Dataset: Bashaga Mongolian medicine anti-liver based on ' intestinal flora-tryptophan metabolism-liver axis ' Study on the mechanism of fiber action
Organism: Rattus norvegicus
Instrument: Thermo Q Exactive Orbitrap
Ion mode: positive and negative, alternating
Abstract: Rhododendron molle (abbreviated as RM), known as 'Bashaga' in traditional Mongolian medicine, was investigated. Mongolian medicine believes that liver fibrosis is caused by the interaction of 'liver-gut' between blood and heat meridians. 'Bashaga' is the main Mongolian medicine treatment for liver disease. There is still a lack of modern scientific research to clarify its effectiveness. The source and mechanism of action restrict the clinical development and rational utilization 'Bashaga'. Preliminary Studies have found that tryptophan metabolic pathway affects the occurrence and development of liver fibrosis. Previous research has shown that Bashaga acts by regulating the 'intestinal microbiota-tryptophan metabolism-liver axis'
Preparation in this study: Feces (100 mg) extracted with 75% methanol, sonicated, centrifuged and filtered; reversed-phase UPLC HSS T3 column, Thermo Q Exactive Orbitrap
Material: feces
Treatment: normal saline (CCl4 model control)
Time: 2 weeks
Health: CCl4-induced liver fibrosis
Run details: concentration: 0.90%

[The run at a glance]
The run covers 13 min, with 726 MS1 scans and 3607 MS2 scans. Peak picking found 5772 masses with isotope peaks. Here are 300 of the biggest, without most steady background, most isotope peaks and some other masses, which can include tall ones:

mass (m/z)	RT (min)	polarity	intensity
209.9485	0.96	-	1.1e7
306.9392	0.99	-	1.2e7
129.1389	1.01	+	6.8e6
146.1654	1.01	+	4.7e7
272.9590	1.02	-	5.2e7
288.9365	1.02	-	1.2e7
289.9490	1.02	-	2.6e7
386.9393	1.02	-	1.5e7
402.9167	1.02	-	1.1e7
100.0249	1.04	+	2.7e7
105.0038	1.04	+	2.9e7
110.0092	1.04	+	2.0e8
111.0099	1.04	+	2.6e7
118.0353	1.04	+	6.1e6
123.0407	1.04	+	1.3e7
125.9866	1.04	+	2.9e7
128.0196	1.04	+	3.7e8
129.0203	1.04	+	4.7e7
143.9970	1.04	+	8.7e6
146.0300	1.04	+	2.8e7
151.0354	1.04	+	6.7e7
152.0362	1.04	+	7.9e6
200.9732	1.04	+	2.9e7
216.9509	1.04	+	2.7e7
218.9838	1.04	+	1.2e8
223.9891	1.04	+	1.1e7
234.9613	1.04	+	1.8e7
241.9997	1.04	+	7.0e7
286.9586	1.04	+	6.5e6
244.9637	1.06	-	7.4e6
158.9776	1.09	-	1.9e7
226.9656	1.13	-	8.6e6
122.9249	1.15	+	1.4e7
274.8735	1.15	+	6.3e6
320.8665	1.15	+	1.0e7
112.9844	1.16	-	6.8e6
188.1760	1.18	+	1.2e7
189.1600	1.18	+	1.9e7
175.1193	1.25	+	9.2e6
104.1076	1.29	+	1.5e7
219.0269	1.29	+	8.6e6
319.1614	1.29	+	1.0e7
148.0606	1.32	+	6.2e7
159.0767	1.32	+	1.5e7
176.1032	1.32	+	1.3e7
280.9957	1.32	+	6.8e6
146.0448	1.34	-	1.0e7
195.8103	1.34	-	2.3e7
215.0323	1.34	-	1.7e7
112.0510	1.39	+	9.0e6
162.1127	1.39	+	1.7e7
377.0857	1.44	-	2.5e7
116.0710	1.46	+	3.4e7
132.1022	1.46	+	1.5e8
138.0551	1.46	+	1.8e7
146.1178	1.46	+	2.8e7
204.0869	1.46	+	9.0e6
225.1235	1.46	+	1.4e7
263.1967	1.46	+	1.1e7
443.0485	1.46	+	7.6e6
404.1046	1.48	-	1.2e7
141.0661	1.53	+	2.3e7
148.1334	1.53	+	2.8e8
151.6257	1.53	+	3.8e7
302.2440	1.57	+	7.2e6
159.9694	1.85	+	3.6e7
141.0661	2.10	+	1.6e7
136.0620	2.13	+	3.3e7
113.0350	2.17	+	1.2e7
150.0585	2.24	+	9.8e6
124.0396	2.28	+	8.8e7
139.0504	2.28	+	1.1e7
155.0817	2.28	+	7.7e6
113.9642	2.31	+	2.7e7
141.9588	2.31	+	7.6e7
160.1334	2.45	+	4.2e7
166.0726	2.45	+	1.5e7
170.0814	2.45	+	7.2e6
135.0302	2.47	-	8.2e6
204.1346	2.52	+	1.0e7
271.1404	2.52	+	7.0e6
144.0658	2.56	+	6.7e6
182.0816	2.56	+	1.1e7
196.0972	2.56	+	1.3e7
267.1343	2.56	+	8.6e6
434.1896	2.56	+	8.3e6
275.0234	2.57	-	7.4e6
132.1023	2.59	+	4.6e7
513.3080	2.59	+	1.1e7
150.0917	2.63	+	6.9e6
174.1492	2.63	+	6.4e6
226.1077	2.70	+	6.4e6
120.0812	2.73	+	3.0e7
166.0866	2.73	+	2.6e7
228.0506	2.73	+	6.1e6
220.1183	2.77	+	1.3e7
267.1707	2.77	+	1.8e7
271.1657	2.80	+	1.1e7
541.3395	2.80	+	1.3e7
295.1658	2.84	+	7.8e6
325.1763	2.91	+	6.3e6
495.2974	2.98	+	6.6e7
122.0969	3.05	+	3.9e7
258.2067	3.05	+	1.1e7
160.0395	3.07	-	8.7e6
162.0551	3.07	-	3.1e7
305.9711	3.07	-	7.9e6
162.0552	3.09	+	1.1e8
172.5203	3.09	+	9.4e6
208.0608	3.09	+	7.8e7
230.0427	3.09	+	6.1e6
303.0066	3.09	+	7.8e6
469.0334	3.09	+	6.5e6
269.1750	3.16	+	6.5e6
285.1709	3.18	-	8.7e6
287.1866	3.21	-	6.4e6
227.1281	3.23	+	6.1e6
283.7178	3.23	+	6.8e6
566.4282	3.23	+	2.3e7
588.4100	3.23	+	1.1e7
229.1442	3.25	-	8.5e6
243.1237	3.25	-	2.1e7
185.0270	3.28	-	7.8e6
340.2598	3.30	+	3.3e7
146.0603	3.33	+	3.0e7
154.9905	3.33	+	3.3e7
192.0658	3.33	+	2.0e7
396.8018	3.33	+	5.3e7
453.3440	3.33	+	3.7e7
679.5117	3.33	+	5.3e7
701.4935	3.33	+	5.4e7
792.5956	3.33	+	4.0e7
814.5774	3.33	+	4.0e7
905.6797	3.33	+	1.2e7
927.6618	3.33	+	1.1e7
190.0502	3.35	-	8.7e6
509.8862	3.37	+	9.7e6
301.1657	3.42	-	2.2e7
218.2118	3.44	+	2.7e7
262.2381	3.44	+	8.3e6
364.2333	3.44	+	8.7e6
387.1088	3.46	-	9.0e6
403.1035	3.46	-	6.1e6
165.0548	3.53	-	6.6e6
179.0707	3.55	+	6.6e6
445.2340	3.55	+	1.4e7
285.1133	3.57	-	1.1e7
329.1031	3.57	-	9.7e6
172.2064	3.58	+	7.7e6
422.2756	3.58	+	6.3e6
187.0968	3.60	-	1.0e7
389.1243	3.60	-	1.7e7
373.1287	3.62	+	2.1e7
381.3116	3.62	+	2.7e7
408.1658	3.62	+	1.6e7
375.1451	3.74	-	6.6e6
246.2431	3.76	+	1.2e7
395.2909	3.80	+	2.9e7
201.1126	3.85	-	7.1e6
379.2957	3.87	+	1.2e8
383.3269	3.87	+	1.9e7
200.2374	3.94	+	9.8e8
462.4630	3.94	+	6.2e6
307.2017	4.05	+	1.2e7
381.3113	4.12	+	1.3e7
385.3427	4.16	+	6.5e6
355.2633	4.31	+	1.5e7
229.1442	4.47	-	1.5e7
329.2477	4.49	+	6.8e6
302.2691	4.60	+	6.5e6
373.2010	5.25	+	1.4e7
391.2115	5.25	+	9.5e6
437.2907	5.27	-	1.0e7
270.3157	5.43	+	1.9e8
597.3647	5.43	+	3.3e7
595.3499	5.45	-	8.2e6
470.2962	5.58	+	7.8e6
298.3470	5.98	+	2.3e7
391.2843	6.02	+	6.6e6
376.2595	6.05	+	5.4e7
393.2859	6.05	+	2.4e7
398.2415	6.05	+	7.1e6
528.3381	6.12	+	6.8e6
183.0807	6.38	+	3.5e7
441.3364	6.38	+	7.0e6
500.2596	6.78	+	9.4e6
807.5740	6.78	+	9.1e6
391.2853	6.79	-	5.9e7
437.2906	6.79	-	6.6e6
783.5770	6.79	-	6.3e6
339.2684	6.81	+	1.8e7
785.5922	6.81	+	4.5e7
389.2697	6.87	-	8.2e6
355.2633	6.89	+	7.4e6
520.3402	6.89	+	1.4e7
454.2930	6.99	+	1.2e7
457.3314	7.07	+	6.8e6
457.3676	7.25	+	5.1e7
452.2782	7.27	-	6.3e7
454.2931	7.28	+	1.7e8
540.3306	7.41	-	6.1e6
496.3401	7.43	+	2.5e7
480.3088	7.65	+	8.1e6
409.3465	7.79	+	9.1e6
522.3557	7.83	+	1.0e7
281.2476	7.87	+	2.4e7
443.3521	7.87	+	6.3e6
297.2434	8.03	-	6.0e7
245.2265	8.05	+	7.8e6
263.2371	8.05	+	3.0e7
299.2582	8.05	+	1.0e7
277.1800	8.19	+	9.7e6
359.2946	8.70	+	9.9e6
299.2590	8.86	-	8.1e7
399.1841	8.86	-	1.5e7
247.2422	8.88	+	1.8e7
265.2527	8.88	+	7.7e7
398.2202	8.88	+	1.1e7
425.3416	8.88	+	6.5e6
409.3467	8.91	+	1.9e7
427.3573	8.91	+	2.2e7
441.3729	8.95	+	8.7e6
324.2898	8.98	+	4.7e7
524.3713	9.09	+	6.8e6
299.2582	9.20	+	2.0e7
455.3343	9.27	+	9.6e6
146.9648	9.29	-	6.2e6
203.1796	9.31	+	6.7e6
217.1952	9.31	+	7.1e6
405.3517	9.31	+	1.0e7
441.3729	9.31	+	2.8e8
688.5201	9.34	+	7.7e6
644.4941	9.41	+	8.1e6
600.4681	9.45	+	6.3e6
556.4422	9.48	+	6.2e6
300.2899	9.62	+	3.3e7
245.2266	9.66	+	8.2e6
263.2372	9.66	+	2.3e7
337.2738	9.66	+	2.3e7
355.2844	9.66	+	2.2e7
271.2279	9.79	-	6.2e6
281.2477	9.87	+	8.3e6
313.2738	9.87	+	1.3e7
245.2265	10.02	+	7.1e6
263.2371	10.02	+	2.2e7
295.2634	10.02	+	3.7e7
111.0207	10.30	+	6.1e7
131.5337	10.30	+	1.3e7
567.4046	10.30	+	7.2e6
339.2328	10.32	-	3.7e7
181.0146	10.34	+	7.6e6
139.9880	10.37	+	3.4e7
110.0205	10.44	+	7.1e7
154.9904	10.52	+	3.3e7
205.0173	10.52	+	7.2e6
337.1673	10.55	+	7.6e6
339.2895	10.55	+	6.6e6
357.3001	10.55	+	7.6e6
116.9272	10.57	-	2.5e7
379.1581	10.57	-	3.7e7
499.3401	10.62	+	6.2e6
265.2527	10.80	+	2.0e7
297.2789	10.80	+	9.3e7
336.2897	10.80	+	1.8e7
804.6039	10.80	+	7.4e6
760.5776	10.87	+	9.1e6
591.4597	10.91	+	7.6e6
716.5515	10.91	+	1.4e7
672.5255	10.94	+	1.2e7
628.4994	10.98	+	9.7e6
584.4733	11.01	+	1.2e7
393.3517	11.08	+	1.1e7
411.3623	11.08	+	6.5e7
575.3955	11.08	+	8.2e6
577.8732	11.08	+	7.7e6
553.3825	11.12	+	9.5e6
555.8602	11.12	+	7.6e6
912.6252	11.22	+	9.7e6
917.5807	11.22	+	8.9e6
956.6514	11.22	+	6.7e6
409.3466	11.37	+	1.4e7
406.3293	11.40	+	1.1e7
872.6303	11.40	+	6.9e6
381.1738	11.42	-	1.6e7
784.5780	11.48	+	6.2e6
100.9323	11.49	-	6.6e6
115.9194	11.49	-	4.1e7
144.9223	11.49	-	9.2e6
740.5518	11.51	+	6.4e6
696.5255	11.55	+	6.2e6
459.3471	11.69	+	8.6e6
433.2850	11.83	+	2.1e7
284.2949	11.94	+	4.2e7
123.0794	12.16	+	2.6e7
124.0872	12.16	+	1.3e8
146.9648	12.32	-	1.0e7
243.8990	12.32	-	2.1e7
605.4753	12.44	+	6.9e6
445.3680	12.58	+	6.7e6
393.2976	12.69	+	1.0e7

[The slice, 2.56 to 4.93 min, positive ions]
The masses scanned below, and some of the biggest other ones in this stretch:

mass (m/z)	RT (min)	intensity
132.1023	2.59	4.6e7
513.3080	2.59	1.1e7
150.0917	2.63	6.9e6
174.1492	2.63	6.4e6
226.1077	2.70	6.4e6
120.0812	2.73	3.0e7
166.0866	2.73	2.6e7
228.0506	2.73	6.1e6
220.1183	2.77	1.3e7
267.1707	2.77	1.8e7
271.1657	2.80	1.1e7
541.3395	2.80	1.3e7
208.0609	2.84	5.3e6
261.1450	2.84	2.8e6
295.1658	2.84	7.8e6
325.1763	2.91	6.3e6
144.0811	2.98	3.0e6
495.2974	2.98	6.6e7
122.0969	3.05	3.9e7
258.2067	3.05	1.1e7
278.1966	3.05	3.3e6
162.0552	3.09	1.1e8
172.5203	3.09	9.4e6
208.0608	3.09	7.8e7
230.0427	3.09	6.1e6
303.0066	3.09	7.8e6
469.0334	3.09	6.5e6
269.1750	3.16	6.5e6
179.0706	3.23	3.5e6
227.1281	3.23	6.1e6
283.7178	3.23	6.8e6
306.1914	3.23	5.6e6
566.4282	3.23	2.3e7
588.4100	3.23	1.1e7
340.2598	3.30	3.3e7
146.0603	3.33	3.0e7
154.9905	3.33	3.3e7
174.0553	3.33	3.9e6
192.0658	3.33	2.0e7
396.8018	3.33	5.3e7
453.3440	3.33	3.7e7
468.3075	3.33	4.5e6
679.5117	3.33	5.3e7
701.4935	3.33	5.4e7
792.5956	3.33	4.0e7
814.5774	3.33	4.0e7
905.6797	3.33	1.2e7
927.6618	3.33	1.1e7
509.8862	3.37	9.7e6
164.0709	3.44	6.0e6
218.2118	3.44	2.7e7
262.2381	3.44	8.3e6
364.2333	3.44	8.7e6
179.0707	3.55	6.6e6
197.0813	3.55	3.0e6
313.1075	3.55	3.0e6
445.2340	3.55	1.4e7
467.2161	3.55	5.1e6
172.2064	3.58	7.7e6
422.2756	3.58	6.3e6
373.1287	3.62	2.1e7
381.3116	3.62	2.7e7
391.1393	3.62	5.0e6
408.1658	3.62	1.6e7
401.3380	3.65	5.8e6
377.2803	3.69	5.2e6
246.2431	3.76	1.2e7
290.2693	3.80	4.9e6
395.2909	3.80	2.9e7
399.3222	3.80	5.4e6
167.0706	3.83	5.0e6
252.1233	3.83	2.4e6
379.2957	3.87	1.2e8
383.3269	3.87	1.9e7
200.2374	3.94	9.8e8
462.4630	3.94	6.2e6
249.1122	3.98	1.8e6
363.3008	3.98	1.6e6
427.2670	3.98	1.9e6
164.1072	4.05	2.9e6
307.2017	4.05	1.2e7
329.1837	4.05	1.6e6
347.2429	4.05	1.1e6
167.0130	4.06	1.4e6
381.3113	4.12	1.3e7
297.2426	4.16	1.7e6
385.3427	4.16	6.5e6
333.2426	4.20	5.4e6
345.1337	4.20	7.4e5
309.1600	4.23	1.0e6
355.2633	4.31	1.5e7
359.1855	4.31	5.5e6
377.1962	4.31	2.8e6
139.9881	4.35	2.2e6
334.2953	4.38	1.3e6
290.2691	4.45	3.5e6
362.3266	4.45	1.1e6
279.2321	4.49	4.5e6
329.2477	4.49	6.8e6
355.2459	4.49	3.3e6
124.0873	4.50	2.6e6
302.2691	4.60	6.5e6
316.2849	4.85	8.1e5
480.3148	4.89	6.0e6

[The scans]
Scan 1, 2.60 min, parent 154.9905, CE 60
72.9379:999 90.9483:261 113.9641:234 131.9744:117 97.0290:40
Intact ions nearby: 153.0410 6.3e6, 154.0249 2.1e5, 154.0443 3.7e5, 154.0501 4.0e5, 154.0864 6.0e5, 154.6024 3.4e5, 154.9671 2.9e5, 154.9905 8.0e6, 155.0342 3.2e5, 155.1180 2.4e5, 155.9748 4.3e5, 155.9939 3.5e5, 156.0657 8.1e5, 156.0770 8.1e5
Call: Reads as inorganic or metal-containing ion.

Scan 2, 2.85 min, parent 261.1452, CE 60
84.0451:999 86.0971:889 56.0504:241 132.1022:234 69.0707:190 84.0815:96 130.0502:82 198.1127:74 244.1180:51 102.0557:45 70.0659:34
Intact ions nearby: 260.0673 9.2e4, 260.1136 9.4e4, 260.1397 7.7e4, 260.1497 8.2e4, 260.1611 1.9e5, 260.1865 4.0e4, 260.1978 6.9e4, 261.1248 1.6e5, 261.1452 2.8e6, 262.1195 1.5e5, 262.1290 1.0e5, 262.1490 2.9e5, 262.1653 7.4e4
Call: Assigned product ions: 198.1127 C10H16NO3+, 132.1022 C6H14NO2+, 130.0502 C5H8NO3+, 86.0971 C5H12N+, 84.0451 C4H6NO+, 56.0504 C3H6N+. Tentative: gamma-Glutamylleucine (C11H20N2O5, [M+H]+), CC(C)CC(N=C(O)CCC(N)C(=O)O)C(=O)O, or a close isomer.

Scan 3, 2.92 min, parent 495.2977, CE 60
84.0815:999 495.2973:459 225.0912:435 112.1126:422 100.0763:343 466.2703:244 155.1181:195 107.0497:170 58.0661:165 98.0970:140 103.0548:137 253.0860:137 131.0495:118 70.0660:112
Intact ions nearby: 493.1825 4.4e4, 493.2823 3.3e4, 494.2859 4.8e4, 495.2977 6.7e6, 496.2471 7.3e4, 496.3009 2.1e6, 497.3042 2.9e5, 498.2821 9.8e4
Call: Likely formula C28H38N4O4 ([M+H]+, ion C28H39N4O4+).
Possible structures for C28H38N4O4 [M+H]+ (probability): O=C1CC2NCCCNCCCCN(CCCN1)C(=O)CCc1ccc(O)c(c1)Oc1ccc2cc1 (in silico) 12% | not listed 88%

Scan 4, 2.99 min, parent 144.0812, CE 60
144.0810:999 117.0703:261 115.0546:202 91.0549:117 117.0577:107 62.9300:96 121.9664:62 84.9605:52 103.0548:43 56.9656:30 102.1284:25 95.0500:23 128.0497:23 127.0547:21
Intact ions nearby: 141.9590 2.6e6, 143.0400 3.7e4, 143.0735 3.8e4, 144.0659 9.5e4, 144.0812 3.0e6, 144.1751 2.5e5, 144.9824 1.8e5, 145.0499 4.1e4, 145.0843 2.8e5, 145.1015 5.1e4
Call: Losses from the precursor: HCN to 117.0703. The ion is C10H10N+. A better scan would help confirm this.

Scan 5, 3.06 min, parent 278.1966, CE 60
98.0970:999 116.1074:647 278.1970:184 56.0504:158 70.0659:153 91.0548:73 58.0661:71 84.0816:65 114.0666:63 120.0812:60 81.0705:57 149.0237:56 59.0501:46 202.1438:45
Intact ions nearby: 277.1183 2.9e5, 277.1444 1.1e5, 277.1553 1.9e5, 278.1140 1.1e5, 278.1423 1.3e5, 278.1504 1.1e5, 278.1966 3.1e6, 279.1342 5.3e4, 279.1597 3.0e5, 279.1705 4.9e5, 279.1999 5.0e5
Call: Likely formula C13H27NO5 ([M+H]+, ion C13H28NO5+).

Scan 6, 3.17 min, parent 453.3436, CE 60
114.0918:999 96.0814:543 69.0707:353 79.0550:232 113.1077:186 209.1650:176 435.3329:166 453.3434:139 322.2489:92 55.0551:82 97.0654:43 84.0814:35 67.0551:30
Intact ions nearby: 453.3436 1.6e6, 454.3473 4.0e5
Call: Fragment formulas: 114.0918 C6H12NO+, 96.0814 C6H10N+, 79.0550 C6H7+, 69.0707 C5H9+. Likely O=C1CCCCCNC(=O)CCCCCNC(=O)CCCCCNC(=O)CCCCCN1 (C24H44N4O4, [M+H]+).
Possible structures for C24H44N4O4 [M+H]+ (probability): O=C1CCCCCNC(=O)CCCCCNC(=O)CCCCCNC(=O)CCCCCN1 75% | not listed 25%

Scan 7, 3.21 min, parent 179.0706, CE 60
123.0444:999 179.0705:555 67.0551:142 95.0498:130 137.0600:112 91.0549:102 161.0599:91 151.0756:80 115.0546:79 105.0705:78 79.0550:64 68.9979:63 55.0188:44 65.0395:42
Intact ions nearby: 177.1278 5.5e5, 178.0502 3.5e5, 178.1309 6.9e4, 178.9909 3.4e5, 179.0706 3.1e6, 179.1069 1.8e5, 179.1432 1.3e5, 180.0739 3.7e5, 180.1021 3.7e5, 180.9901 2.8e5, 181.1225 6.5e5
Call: Likely formula C10H10O3 ([M+H]+, ion C10H11O3+).

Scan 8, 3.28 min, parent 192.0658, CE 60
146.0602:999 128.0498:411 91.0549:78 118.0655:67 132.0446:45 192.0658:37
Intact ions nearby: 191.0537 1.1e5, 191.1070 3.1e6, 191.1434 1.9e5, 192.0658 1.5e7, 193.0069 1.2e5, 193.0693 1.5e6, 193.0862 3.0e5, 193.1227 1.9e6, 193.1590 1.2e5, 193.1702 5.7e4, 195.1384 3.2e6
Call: The precursor loses CH2O2 (formic acid (or H2O + CO)) to 146.0602, C2H4O2 (acetic acid) to 132.0446. Marker ions: 91.0549 benzyl/tropylium. (2-oxo-2,3-dihydro-1H-indol-3-yl)acetic acid, C10H9NO3, [M+H]+, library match (level 2). SMILES O=C(O)CC1C(=O)Nc2ccccc21 The spectrum does not separate it from 2-oxo-1,2,3,4-tetrahydroquinoline-4-carboxylic acid (O=C1CC(C(=O)O)c2ccccc2N1).

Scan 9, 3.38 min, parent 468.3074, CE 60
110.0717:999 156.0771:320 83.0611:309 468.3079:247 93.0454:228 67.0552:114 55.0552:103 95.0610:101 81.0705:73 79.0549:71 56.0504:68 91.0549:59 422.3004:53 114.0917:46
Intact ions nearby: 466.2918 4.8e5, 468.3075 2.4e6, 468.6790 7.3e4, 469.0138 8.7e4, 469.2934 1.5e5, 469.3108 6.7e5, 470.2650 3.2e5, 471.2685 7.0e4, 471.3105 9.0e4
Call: Assigned product ions: 156.0771 C6H10N3O2+, 110.0717 C5H8N3+. Ion formula probably C24H42N3O6+. Class: Carboxylic acids and derivatives.

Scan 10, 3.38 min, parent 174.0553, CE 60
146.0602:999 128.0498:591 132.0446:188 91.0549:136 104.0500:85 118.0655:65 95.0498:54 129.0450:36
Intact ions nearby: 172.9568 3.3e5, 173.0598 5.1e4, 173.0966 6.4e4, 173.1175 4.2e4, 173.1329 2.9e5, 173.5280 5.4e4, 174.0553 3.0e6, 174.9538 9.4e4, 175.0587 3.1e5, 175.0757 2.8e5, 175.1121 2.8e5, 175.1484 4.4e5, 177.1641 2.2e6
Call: Appears at about the same time as scan 8, and the two masses fit one molecule, C10H9NO3, as [M+H]+ there and [M+H-H2O]+ here. So this ion is probably C10H8NO2+.

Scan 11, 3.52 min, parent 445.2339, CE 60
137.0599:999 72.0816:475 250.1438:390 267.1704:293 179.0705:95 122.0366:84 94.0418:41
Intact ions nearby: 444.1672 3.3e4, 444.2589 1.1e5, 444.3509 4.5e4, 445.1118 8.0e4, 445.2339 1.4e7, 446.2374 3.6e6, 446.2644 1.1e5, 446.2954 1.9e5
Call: Tentatively JBIR-94, COc1cc(CCC(=O)NCCCCNC(=O)CCc2ccc(O)c(OC)c2)ccc1O (C24H32N2O6, [M+H]+).
Possible structures for C24H32N2O6 [M+H]+ (probability): JBIR-94, COc1cc(CCC(=O)NCCCCNC(=O)CCc2ccc(O)c(OC)c2)ccc1O 68% | not listed 32%

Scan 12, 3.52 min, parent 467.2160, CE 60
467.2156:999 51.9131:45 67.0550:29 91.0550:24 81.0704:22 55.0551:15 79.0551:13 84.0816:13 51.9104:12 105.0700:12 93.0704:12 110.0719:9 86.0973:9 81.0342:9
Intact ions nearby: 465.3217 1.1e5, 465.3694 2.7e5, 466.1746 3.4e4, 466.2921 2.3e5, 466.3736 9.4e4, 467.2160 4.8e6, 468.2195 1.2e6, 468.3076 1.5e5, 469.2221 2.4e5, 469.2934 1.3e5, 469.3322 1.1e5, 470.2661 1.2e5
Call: Appears at about the same time as scan 11, and the two masses fit one molecule, C24H32N2O6, as [M+H]+ there and [M+Na]+ here. So this ion is probably C24H32N2NaO6+.

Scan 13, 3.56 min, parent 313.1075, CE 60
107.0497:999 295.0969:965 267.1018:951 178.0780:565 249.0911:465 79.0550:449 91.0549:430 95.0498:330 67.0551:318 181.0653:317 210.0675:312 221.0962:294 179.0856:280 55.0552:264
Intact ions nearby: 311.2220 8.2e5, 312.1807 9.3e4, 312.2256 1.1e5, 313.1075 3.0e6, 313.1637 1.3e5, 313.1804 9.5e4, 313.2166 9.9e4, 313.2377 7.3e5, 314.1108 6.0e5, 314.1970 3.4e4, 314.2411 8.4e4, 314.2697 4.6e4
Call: Assigned product ions: 107.0497 C7H7O+, 91.0549 C7H7+, 79.0550 C6H7+. The ion is C18H17O5+.

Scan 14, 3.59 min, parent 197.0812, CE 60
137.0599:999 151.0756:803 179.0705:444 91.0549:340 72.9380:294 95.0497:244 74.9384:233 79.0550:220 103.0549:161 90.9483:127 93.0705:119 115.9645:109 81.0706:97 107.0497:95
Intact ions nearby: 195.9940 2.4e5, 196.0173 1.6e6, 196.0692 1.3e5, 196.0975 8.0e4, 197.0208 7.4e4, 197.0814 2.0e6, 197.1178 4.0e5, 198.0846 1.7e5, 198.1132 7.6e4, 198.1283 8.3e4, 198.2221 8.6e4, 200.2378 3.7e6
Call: Likely formula C10H12O4 ([M+H]+, ion C10H13O4+).
Possible structures for C10H12O4 [M+H]+ (probability): 3-(3-hydroxy-5-methoxyphenyl)propanoic acid, COc1cc(O)cc(CCC(=O)O)c1 26% | Xanthoxylin, COc1cc(O)c(C(C)=O)c(OC)c1 3% | not listed 71%

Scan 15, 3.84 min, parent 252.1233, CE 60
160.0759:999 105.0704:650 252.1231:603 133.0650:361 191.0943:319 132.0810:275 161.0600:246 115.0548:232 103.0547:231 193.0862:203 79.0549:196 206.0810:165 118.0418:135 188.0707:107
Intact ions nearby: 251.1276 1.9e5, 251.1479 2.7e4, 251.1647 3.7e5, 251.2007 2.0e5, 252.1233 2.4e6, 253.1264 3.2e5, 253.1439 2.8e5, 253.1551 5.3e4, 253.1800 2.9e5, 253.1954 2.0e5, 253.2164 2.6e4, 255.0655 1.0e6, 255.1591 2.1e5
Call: The ion is C13H18NO4+.

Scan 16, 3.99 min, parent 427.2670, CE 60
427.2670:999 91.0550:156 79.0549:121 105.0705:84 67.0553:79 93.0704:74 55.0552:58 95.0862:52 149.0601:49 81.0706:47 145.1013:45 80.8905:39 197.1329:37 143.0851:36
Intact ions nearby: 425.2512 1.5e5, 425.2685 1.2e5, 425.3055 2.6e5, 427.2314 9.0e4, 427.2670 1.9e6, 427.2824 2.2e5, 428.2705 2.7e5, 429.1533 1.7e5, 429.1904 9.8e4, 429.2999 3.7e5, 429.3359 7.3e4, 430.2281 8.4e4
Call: Fragments with one fitting formula: 105.0705 C8H9+, 95.0862 C7H11+, 93.0704 C7H9+, 91.0550 C7H7+, 79.0549 C6H7+. No confident formula. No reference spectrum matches.

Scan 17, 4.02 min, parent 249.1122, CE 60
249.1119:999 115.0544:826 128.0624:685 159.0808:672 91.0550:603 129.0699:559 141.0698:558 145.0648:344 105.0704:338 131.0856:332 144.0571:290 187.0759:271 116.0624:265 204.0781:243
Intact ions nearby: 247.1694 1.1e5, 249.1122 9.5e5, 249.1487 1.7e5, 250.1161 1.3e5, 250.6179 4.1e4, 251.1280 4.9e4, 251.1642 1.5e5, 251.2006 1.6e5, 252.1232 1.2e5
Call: Fragments with one fitting formula: 159.0808 C11H11O+, 115.0544 C9H7+, 105.0704 C8H9+, 91.0550 C7H7+. Ranked ion formulas (unconfirmed): C14H17O4+ 0.95. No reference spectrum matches.

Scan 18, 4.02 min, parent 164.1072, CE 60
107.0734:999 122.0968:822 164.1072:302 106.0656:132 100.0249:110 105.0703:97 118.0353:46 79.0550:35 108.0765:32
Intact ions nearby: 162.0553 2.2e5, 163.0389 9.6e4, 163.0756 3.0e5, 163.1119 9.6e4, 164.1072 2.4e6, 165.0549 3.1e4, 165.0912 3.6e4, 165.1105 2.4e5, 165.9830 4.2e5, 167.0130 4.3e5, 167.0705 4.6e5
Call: Likely formula C10H13NO ([M+H]+, ion C10H14NO+).
Possible structures for C10H13NO [M+H]+ (probability): N-(2,4-Dimethylphenyl)acetamide, CC(=O)Nc1ccc(C)cc1C 5% | N-(5-methyl-3-methylidenecyclohexa-1,5-dien-1-yl)acetamide, C=C1C=C(NC(C)=O)C=C(C)C1 5% | N-(3,4-dimethylphenyl)acetamide, CC(=O)Nc1ccc(C)c(C)c1 3% | not listed 87%

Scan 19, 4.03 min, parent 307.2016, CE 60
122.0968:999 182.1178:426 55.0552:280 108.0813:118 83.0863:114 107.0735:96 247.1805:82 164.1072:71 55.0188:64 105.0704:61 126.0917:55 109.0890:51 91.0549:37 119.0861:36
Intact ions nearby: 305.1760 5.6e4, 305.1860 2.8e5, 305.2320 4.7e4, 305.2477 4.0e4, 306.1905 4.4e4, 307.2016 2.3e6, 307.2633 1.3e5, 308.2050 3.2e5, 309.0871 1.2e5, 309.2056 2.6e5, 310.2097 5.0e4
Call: Ion formula probably C17H27N2O3+.

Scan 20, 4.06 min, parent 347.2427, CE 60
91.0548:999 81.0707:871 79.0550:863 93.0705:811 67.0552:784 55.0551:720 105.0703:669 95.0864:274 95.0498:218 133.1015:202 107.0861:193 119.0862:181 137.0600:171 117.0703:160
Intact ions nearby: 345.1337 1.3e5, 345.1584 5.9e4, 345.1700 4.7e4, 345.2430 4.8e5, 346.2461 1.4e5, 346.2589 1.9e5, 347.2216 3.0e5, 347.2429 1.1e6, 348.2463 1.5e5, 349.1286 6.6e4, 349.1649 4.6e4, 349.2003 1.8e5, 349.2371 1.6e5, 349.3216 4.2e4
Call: Likely formula C18H34O6 ([M+H]+, ion C18H35O6+).

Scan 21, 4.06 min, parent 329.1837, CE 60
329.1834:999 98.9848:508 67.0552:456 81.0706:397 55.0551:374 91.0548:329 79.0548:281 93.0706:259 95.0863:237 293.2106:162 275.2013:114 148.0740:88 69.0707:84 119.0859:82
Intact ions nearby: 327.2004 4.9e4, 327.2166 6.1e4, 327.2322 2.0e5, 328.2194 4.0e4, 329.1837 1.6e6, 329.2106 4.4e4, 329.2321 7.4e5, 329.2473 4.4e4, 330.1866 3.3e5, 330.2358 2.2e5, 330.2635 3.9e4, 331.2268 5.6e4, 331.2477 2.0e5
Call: Fragments with one fitting formula: 95.0863 C7H11+, 93.0706 C7H9+, 91.0548 C7H7+, 81.0706 C6H9+, 79.0548 C6H7+. No confident formula. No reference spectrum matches.

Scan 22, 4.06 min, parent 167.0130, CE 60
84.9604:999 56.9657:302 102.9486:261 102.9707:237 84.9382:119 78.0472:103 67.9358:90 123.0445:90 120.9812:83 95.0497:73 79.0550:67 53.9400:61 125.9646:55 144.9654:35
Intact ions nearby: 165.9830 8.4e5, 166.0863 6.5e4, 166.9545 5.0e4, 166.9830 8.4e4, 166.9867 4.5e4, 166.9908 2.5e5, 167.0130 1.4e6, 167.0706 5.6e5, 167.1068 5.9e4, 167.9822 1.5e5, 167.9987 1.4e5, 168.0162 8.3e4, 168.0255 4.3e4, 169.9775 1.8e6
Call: Reads as inorganic or metal-containing ion.

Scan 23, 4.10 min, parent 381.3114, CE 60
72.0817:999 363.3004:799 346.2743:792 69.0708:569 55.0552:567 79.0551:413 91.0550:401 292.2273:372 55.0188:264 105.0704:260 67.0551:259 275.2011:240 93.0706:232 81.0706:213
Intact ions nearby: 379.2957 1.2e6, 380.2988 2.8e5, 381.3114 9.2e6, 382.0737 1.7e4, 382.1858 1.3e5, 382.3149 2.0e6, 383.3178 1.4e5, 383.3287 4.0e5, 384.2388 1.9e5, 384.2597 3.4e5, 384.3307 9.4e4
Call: Assigned product ions: 79.0551 C6H7+, 72.0817 C4H10N+, 69.0708 C5H9+, 55.0552 C4H7+. Ion formula probably C22H41N2O3+.

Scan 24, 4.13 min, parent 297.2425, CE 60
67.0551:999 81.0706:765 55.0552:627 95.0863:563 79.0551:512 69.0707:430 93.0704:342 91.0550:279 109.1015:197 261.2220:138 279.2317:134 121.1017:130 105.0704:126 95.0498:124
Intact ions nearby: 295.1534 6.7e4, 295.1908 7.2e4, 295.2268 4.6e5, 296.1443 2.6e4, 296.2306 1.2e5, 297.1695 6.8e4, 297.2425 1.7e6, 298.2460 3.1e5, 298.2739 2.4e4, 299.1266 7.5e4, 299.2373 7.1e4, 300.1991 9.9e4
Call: Losses from the precursor: 2 H2O to 261.2220. A weak lead: FA 18:2;O, C18H32O3, [M+H]+.

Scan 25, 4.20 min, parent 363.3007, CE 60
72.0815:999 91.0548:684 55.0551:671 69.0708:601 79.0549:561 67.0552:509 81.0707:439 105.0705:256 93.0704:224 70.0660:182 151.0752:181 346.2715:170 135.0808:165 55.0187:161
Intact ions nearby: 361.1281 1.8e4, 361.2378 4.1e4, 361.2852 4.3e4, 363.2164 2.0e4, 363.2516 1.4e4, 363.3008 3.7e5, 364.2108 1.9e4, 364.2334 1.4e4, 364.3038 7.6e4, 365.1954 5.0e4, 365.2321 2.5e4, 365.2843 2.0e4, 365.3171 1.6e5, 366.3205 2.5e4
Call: Peaks explained: 91.0548 C7H7+, 79.0549 C6H7+, 72.0815 C4H10N+, 69.0708 C5H9+, 67.0552 C5H7+, 55.0551 C4H7+. Ion formula probably C22H39N2O2+.

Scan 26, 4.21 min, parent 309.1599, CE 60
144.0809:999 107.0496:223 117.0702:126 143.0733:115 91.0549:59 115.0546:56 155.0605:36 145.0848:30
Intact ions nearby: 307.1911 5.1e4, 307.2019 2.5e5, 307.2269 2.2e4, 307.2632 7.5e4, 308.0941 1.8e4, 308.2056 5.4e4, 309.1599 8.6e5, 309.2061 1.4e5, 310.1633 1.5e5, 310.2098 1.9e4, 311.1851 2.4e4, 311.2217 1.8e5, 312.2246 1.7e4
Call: Assigned ions: 144.0809 C10H10N+, 117.0702 C9H9+, 107.0496 C7H7O+, 91.0549 C7H7+. Likely formula C19H20N2O2 ([M+H]+, ion C19H21N2O2+). Class: Indoles and derivatives.
Possible structures for C19H20N2O2 [M+H]+ (probability): 3-(4-hydroxyphenyl)-N-[2-(1H-indol-3-yl)ethyl]propanamide, O=C(CCc1ccc(O)cc1)NCCc1c[nH]c2ccccc12 (in silico) 17% | not listed 83%

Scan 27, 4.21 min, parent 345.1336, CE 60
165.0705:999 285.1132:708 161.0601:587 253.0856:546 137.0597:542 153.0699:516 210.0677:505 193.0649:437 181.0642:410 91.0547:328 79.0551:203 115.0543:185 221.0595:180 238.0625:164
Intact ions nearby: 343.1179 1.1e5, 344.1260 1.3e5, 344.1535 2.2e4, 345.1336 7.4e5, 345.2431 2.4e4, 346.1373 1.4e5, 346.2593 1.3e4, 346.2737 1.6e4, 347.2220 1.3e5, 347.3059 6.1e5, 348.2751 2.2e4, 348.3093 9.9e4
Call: Losses from the precursor: C2H4O2 to 285.1132, C6H12O6 to 165.0705. Likely formula C19H20O6 ([M+H]+, ion C19H21O6+).
Possible structures for C19H20O6 [M+H]+ (probability): COc1cc(C2Oc3c(OC)cccc3C2COC(C)=O)ccc1O 45% | not listed 55%

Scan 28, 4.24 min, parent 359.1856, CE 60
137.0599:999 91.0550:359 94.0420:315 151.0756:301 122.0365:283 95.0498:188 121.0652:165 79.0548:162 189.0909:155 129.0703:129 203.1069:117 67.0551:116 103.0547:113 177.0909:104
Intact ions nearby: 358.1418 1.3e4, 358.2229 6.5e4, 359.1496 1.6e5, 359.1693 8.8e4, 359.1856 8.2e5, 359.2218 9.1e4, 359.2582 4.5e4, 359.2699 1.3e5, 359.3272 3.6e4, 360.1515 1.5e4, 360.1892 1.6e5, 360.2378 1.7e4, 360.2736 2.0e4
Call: Assigned product ions: 151.0756 C9H11O2+, 137.0599 C8H9O2+, 91.0550 C7H7+. Likely formula C21H26O5 ([M+H]+, ion C21H27O5+).

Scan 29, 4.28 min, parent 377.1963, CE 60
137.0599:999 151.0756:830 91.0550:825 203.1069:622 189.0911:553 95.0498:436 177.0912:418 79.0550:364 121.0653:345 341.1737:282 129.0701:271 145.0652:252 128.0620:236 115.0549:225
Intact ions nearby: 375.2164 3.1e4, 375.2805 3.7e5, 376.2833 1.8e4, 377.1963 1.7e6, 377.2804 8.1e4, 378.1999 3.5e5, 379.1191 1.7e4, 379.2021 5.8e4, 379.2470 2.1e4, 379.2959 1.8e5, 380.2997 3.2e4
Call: Likely formula C21H28O6 ([M+H]+, ion C21H29O6+).
Possible structures for C21H28O6 [M+H]+ (probability): 1,2-bis(3,4-dimethoxyphenyl)pentane-1,5-diol, COc1ccc(C(O)C(CCCO)c2ccc(OC)c(OC)c2)cc1OC 15% | not listed 85%

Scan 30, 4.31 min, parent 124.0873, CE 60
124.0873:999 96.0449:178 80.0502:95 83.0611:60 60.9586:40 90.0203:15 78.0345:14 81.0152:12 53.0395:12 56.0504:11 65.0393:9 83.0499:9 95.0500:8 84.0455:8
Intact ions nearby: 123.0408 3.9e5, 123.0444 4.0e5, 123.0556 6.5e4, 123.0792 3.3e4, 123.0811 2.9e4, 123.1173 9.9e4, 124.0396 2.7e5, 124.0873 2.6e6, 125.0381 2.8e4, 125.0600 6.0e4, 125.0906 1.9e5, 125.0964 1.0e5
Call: Ion formula probably C6H10N3+. The call may need more than this one scan.

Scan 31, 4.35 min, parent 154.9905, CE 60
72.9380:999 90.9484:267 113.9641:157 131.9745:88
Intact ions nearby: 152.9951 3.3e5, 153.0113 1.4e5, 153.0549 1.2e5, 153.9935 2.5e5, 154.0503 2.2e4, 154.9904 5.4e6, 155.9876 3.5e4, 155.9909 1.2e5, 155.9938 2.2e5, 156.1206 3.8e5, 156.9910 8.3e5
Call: Reads as inorganic or metal-containing ion.

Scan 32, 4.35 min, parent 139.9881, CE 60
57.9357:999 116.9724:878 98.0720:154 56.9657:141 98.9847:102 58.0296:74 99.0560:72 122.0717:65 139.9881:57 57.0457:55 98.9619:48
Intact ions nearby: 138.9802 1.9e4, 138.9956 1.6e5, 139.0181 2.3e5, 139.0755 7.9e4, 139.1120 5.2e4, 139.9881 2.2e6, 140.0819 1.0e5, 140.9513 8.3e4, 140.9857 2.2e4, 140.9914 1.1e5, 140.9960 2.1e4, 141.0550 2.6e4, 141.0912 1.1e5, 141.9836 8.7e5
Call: Reads as inorganic or metal-containing ion.

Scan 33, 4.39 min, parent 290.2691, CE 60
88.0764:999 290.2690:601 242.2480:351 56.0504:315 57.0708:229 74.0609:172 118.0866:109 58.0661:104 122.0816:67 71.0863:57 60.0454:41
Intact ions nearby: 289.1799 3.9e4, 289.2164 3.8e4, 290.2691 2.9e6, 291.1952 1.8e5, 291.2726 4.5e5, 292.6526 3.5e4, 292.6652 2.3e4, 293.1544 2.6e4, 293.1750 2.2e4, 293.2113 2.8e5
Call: Tentatively N,N-bis(2-hydroxyethyl)dodecan-1-amine oxide, CCCCCCCCCCCC[N+]([O-])(CCO)CCO or a related isomer (C16H35NO3, [M+H]+).

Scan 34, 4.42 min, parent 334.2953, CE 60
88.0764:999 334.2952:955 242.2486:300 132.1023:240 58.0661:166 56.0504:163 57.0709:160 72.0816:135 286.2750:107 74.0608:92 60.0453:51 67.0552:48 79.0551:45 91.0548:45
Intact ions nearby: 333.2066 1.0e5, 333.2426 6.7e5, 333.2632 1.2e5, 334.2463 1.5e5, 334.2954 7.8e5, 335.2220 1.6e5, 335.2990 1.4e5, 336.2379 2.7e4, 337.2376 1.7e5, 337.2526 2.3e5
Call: Peaks explained: 242.2486 C15H32NO+, 88.0764 C4H10NO+. The ion is C18H40NO4+. Class: Organonitrogen compounds.

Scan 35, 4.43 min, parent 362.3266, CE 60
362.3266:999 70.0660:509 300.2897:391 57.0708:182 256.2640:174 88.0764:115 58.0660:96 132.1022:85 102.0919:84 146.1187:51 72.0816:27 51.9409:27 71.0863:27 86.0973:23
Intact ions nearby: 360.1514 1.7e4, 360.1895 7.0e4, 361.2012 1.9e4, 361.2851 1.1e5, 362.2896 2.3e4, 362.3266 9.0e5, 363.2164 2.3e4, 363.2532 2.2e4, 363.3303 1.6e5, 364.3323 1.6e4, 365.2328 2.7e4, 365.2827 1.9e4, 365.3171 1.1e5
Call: Tentatively CCCCCCCCCCCCN(CCOCCO)CCOCCO or a related isomer (C20H43NO4, [M+H]+).

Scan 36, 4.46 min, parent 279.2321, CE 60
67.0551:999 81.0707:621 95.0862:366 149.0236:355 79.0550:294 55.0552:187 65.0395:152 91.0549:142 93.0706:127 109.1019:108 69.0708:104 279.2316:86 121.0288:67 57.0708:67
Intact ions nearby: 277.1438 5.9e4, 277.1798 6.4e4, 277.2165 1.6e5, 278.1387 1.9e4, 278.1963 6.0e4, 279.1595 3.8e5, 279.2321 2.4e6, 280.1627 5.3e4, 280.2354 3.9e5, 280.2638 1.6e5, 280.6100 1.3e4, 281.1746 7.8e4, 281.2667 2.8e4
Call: Fragments: 95.0862 C7H11+, 81.0707 C6H9+, 67.0551 C5H7+. A weak lead: FA 18:2;O, C18H32O3, [M+H-H2O]+.

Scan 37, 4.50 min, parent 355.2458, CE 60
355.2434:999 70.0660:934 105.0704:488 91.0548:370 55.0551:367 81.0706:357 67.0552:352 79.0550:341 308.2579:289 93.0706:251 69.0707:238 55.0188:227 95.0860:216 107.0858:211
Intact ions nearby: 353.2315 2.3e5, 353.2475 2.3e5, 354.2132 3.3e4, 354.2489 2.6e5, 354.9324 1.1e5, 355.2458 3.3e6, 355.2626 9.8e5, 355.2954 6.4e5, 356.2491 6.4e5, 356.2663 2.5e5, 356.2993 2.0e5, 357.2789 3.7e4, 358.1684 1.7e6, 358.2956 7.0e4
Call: Fragments with one fitting formula: 105.0704 C8H9+, 93.0706 C7H9+, 91.0548 C7H7+, 81.0706 C6H9+, 79.0550 C6H7+. No confident formula. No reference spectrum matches.

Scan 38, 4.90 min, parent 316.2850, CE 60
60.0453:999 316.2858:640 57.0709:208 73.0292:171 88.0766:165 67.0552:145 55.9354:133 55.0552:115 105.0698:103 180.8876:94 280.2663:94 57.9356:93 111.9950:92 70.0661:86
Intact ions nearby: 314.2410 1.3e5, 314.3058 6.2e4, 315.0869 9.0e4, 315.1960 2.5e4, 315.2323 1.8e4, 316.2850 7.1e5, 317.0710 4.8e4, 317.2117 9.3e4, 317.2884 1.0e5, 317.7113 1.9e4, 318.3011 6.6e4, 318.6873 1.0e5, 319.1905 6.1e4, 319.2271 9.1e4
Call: The ion is C18H38NO3+.
Possible structures for C18H34O3 [M+NH4]+ (probability): FA 18:1+1O, CCCCCCCCC1OC1CCCCCCCC(=O)O 12% | not listed 88%

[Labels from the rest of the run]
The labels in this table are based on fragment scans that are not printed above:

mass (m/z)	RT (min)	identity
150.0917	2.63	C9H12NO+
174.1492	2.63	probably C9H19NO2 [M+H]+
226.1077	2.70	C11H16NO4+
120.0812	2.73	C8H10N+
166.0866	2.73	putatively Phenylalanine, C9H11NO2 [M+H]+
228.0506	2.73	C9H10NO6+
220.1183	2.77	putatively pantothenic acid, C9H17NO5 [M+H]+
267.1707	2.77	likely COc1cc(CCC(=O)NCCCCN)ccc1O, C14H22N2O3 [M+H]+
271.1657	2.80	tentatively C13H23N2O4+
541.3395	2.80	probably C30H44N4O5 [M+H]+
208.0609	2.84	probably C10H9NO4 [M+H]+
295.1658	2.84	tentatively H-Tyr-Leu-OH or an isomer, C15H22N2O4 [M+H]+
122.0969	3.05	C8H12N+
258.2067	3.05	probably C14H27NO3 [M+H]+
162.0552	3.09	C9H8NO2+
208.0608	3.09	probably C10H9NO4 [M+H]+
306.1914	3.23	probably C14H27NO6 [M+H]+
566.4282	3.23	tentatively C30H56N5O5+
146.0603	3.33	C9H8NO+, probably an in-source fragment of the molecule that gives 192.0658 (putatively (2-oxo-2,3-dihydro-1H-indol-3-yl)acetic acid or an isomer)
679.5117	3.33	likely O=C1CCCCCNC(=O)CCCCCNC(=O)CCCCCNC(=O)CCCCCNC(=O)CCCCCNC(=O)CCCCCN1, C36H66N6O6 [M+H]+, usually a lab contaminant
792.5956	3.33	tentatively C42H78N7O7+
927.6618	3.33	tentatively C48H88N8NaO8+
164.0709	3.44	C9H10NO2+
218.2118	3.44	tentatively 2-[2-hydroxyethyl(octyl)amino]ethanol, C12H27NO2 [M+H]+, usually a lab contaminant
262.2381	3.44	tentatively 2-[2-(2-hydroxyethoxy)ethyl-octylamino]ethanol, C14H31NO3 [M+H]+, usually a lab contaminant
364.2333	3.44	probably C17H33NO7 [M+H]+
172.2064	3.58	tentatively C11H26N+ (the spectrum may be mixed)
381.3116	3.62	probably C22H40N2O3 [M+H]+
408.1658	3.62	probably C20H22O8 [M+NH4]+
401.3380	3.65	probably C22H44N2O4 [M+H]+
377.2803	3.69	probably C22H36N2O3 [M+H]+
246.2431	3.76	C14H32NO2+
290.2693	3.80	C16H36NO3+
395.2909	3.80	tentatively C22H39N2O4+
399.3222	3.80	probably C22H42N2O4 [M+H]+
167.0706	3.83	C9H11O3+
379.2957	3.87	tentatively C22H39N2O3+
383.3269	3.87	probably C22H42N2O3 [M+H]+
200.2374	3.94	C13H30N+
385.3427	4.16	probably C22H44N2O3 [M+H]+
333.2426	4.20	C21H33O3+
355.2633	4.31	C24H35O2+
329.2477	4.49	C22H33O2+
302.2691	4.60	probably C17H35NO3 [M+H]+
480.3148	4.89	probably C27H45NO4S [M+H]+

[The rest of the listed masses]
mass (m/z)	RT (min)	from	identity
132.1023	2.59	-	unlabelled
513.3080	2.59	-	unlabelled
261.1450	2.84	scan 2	tentatively gamma-Glutamylleucine or an isomer, C11H20N2O5 [M+H]+
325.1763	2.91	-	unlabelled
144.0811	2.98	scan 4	probably C10H10N+
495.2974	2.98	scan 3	probably C28H38N4O4 [M+H]+
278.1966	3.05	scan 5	probably C13H27NO5 [M+H]+
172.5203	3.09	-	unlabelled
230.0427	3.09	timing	probably [M+Na]+ of the molecule that gives 208.0608 (C10H9NO4)
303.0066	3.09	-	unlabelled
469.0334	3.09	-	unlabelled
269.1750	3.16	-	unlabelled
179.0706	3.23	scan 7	probably C10H10O3 [M+H]+
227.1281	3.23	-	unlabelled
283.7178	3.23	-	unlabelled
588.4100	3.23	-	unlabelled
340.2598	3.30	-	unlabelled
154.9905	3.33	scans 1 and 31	probably an inorganic or metal-containing ion
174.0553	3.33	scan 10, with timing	probably [M+H-H2O]+ of the molecule that gives 192.0658 (putatively (2-oxo-2,3-dihydro-1H-indol-3-yl)acetic acid or an isomer)
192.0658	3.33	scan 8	putatively (2-oxo-2,3-dihydro-1H-indol-3-yl)acetic acid or an isomer, C10H9NO3 [M+H]+
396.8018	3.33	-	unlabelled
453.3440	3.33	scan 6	likely O=C1CCCCCNC(=O)CCCCCNC(=O)CCCCCNC(=O)CCCCCN1, C24H44N4O4 [M+H]+, usually a lab contaminant
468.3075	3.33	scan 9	tentatively C24H42N3O6+
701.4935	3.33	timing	probably [M+Na]+ of the molecule that gives 679.5117 (C36H66N6O6), usually a lab contaminant
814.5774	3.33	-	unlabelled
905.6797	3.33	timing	probably [2M+H]+ of the molecule that gives 453.3440 (likely O=C1CCCCCNC(=O)CCCCCNC(=O)CCCCCNC(=O)CCCCCN1), usually a lab contaminant
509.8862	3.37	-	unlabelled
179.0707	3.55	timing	probably [M+H-H2O]+ of the molecule that gives 197.0813 (C10H12O4)
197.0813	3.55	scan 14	probably C10H12O4 [M+H]+
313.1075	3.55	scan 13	C18H17O5+
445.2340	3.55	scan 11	tentatively JBIR-94, C24H32N2O6 [M+H]+
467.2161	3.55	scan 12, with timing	probably [M+Na]+ of the molecule that gives 445.2340 (tentatively JBIR-94)
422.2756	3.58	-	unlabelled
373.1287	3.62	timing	probably [M+H-H2O]+ of the molecule that gives 408.1658 (C20H22O8)
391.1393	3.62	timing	probably [M+H]+ of the molecule that gives 408.1658 (C20H22O8)
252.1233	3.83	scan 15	C13H18NO4+
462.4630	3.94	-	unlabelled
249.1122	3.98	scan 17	unlabelled
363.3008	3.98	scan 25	tentatively C22H39N2O2+
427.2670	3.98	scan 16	unlabelled
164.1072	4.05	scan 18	probably C10H13NO [M+H]+
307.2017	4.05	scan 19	tentatively C17H27N2O3+
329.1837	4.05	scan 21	unlabelled
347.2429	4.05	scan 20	probably C18H34O6 [M+H]+
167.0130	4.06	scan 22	probably an inorganic or metal-containing ion
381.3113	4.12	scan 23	tentatively C22H41N2O3+
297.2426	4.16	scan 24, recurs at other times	tentatively FA 18:2;O, C18H32O3 [M+H]+ (perhaps background, or a peak's tail)
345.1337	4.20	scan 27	probably C19H20O6 [M+H]+
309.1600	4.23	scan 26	probably C19H20N2O2 [M+H]+
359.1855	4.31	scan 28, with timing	probably [M+H-H2O]+ of the molecule that gives 377.1962 (C21H28O6)
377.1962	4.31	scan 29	probably C21H28O6 [M+H]+
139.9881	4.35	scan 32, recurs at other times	probably an inorganic or metal-containing ion (perhaps background, or a peak's tail)
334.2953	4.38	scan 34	C18H40NO4+
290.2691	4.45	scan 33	tentatively N,N-bis(2-hydroxyethyl)dodecan-1-amine oxide or an isomer, C16H35NO3 [M+H]+, usually a lab contaminant
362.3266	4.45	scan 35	tentatively CCCCCCCCCCCCN(CCOCCO)CCOCCO or an isomer, C20H43NO4 [M+H]+, usually a lab contaminant
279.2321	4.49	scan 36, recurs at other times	tentatively FA 18:2;O, C18H32O3 [M+H-H2O]+ (perhaps background, or a peak's tail)
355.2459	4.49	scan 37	unlabelled
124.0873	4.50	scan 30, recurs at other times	tentatively C6H10N3+ (perhaps background, or a peak's tail)
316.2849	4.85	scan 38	C18H38NO3+

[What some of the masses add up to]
- At 3.09 min, 2 masses probably come from one molecule, C10H9NO4: 208.0608 [M+H]+ and 230.0427 [M+Na]+.
- At 3.33 min, 2 masses probably come from one molecule, likely O=C1CCCCCNC(=O)CCCCCNC(=O)CCCCCNC(=O)CCCCCN1 (C24H44N4O4), usually a lab contaminant: 453.3440 [M+H]+ and 905.6797 [2M+H]+.
- At 3.33 min, 3 masses probably come from one molecule, putatively (2-oxo-2,3-dihydro-1H-indol-3-yl)acetic acid or an isomer (C10H9NO3): 192.0658 [M+H]+, 174.0553 [M+H-H2O]+ and 146.0603 fragment.
- At 3.33 min, 2 masses probably come from one molecule, likely O=C1CCCCCNC(=O)CCCCCNC(=O)CCCCCNC(=O)CCCCCNC(=O)CCCCCNC(=O)CCCCCN1 (C36H66N6O6), usually a lab contaminant: 679.5117 [M+H]+ and 701.4935 [M+Na]+.
- At 3.55 min, 2 masses probably come from one molecule, tentatively JBIR-94 (C24H32N2O6): 445.2340 [M+H]+ and 467.2161 [M+Na]+.
- At 3.55 min, 2 masses probably come from one molecule, C10H12O4: 197.0813 [M+H]+ and 179.0707 [M+H-H2O]+.
- At 3.62 min, 3 masses probably come from one molecule, C20H22O8: 408.1658 [M+NH4]+, 391.1393 [M+H]+ and 373.1287 [M+H-H2O]+.
- At 4.31 min, 2 masses probably come from one molecule, C21H28O6: 377.1962 [M+H]+ and 359.1855 [M+H-H2O]+.